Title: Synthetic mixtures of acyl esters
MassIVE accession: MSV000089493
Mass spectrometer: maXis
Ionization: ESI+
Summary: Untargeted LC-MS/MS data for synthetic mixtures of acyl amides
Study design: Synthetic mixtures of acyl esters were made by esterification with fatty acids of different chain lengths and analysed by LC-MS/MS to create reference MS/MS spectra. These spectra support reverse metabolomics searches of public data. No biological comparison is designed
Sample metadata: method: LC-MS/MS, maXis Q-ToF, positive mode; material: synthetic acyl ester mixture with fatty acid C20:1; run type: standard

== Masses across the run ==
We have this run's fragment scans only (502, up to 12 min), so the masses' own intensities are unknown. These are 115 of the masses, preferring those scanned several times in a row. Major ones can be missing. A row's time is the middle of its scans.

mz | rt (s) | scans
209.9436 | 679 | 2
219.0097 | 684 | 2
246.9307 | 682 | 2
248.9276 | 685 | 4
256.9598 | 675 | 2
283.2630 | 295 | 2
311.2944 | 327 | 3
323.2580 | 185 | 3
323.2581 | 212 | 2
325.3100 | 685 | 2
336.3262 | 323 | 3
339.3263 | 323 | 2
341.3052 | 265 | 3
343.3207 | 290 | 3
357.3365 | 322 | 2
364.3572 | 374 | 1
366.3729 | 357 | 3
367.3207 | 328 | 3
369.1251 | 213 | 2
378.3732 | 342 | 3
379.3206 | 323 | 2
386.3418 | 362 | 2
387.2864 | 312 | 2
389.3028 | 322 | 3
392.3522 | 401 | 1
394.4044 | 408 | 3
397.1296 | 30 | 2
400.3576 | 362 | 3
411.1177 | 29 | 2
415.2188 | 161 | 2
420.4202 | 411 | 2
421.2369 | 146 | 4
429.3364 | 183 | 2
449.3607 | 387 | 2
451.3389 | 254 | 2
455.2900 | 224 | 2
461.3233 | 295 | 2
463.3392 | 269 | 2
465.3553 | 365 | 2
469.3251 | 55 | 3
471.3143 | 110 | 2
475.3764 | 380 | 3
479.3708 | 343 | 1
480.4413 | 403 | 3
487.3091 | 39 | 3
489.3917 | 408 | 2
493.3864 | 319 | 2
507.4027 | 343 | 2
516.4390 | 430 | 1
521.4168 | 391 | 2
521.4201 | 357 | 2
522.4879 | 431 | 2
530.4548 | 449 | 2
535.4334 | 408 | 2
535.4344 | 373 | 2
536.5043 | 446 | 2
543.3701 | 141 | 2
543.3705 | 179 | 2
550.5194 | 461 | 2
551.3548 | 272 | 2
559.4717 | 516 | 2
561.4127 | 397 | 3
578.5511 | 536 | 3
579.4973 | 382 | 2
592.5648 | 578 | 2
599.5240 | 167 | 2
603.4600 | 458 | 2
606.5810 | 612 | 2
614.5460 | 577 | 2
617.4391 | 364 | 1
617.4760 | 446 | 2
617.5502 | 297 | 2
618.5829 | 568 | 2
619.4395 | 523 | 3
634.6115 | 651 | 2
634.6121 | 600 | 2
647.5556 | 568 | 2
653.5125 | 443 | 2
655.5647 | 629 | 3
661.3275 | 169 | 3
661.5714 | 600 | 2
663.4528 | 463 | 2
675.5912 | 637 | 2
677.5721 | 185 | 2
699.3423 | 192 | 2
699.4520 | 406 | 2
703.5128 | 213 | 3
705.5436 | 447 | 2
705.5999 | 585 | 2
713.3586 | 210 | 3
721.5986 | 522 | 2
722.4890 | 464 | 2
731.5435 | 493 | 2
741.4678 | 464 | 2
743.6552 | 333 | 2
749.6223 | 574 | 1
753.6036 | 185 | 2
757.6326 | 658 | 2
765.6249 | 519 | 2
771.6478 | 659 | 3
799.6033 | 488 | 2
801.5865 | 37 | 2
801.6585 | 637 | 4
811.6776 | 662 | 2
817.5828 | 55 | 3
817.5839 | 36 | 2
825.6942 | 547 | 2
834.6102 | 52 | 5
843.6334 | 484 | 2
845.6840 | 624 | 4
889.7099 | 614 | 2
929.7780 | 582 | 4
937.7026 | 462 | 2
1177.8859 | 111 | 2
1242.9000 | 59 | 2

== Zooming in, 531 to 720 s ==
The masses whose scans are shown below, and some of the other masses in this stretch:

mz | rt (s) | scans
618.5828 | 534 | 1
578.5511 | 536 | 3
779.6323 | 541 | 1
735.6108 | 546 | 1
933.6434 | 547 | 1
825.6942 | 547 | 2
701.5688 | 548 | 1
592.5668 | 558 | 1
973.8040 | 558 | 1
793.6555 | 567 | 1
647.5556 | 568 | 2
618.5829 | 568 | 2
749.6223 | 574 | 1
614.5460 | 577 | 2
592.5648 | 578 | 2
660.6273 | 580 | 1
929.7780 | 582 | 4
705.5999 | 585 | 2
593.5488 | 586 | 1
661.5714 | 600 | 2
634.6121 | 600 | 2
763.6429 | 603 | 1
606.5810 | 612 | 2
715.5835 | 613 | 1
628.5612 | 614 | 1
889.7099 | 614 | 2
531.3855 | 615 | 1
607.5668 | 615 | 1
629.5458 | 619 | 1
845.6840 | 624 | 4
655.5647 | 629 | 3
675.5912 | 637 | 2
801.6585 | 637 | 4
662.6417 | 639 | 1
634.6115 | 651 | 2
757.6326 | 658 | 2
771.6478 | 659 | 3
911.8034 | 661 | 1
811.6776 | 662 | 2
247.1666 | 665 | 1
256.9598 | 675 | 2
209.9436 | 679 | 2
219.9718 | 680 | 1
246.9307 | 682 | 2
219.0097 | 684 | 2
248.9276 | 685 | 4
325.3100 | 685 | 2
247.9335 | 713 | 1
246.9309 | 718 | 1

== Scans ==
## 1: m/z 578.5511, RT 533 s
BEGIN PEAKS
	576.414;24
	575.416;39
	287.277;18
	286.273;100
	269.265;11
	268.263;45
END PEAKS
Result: Best ion formula, uncertain: C37H72NO3+. Likely class: Sphingolipids.
Peaks:
  286.273: C17H36NO2+
  268.263: C17H34NO+

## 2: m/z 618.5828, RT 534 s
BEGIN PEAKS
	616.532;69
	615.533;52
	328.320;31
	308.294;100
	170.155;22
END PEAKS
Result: Best ion formula, uncertain: C40H76NO3+.
Peaks:
  328.320: C20H42NO2+
  308.294: C20H38NO+
  170.155: C10H20NO+

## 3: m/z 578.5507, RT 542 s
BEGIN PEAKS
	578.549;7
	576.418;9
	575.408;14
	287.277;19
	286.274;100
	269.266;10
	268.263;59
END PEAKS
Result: Best ion formula, uncertain: C37H72NO3+. Likely class: Sphingolipids.
Peaks:
  578.549: C37H72NO3+ (precursor)
  286.274: C17H36NO2+
  268.263: C17H34NO+

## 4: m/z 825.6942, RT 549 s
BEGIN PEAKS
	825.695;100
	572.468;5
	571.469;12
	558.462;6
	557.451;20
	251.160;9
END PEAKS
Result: Ion C51H94NaO6+, likely [M+Na]+ of C51H94O6; structure open. Likely class: Glycerolipids.
Peaks:
  825.695: C51H94NaO6+ (precursor)
  557.451: C34H62NaO4+
  251.160: C13H24NaO3+

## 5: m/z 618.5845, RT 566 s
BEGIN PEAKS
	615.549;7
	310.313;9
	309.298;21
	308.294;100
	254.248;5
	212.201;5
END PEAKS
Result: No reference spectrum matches. Tentative formulas, best first: C40H76NO3+ 0.38.

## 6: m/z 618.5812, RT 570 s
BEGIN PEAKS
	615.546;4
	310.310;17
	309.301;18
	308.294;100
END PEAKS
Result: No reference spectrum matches. Tentative formulas, best first: C40H76NO3+ 0.65. The first would be C40H75NO3 as [M+H]+. If C40H76NO3+: assigned product ions: 310.310 C20H40NO+, 308.294 C20H38NO+.

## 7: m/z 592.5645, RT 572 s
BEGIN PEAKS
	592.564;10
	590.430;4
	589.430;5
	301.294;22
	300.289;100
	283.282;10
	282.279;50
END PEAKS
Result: Ion C38H74NO3+, likely [M+H-H2O]+ of C38H75NO4; structure open. Likely class: Sphingolipids.
Peaks:
  592.564: C38H74NO3+ (precursor)
  300.289: C18H38NO2+
  282.279: C18H36NO+

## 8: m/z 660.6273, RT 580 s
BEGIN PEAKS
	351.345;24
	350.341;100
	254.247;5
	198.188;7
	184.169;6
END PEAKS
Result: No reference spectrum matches. Tentative formulas, best first: C43H82NO3+ 0.20.

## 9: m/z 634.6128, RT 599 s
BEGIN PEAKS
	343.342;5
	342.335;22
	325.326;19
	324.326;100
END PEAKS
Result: Best ion formula, uncertain: C41H80NO3+.
Peaks:
  342.335: C21H44NO2+
  324.326: C21H42NO+

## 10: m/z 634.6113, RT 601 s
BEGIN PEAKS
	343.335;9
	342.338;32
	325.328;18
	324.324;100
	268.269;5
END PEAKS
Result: Best ion formula, uncertain: C41H80NO3+.
Peaks:
  343.335: C25H43+
  342.338: C21H44NO2+
  324.324: C21H42NO+

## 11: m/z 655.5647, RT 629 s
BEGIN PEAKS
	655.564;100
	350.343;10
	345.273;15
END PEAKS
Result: Best ion formula, uncertain: C43H75O4+. This scan alone may not settle the call.

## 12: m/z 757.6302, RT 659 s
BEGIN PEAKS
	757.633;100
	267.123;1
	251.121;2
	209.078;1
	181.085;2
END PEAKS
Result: Best ion formula, uncertain: C46H86NaO6+.
Peaks:
  757.633: C46H86NaO6+ (precursor)
  267.123: C14H19O5+
  209.078: C9H14NaO4+
  181.085: C10H13O3+

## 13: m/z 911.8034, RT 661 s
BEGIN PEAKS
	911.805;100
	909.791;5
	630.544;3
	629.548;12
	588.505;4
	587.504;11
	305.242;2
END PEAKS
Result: Best ion formula, uncertain: C59H107O6+.
Peaks:
  911.805: C59H107O6+ (precursor)
  629.548: C41H73O4+
  587.504: C38H67O4+

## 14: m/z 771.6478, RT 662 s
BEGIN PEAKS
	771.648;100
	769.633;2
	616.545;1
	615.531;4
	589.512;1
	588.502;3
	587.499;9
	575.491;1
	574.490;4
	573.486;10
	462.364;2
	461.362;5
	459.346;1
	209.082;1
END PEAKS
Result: Best ion formula, uncertain: C47H88NaO6+.
Peaks:
  771.648: C47H88NaO6+ (precursor)
  587.499: C36H68NaO4+
  461.362: C29H49O4+

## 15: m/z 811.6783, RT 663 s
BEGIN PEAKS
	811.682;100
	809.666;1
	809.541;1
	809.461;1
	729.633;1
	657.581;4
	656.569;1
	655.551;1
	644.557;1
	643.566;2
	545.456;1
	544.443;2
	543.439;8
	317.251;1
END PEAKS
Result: Best ion formula, uncertain: C50H92NaO6+.
Peaks:
  811.682: C50H92NaO6+ (precursor)
  729.633: C45H86NaO5+ (loss of C5H6O)
  643.566: C42H75O4+
  545.456: C35H61O4+

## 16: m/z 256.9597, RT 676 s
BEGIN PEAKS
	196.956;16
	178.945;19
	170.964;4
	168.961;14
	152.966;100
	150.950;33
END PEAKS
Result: Reads as inorganic or metal-containing ion.

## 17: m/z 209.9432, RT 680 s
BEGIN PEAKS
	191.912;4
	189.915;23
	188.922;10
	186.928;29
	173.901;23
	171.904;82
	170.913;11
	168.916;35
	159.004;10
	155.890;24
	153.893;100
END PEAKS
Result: Reads as inorganic or metal-containing ion.

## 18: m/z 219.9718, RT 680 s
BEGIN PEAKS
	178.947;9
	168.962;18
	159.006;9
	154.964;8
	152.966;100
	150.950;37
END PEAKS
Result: Reads as inorganic or metal-containing ion.

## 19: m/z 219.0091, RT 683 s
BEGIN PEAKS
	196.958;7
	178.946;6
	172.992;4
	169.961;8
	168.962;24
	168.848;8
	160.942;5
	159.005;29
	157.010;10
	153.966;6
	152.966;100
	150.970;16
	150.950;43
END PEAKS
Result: Reads as inorganic or metal-containing ion.

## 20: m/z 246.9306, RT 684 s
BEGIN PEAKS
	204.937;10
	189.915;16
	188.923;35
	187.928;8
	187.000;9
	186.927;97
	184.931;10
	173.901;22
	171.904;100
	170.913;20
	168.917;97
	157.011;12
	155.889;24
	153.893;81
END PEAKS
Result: Reads as inorganic or metal-containing ion.

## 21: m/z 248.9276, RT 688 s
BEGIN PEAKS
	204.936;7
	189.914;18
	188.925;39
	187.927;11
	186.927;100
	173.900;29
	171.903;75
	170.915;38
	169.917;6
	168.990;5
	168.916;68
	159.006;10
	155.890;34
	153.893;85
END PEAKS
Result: Reads as inorganic or metal-containing ion.

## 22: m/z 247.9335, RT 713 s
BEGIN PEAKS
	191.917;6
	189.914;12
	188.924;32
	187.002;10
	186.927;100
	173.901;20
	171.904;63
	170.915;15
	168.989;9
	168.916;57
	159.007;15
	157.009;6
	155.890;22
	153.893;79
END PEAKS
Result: Reads as inorganic or metal-containing ion.

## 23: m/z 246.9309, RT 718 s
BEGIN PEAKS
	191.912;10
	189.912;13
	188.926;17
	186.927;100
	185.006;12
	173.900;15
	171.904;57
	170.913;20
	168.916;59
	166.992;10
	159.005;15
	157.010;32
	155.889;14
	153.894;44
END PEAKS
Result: Reads as inorganic or metal-containing ion.

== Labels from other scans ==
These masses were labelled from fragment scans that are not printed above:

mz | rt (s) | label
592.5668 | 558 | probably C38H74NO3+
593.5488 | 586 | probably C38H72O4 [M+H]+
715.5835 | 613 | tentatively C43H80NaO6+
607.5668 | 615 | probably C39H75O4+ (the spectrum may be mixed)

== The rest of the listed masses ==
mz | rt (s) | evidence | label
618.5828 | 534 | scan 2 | tentatively C40H76NO3+
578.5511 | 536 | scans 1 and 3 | tentatively C37H72NO3+
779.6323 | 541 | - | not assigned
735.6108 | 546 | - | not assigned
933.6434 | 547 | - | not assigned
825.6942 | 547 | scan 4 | probably C51H94O6 [M+Na]+
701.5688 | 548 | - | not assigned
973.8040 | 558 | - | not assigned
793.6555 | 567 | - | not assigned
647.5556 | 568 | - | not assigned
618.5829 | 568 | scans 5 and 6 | not assigned
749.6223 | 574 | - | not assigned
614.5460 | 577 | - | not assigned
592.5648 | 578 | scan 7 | probably C38H75NO4 [M+H-H2O]+
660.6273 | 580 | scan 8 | not assigned
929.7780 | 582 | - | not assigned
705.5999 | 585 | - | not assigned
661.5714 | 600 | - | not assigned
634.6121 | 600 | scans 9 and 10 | tentatively C41H80NO3+
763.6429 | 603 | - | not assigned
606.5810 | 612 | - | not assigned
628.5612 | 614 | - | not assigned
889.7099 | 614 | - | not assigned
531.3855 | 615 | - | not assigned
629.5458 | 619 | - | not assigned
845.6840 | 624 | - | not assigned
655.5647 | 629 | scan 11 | tentatively C43H75O4+
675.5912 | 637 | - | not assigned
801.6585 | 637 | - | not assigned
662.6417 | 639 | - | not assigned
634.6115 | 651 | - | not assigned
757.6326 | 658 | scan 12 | tentatively C46H86NaO6+
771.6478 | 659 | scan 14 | tentatively C47H88NaO6+
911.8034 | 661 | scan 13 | tentatively C59H107O6+
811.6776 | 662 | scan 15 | tentatively C50H92NaO6+
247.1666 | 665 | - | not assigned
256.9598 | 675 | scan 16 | probably an inorganic or metal-containing ion
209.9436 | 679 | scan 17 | probably an inorganic or metal-containing ion
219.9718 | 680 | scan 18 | probably an inorganic or metal-containing ion
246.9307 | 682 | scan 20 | probably an inorganic or metal-containing ion
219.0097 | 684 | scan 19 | probably an inorganic or metal-containing ion
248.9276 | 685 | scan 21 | probably an inorganic or metal-containing ion
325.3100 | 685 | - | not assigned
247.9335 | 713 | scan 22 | probably an inorganic or metal-containing ion
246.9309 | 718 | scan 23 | probably an inorganic or metal-containing ion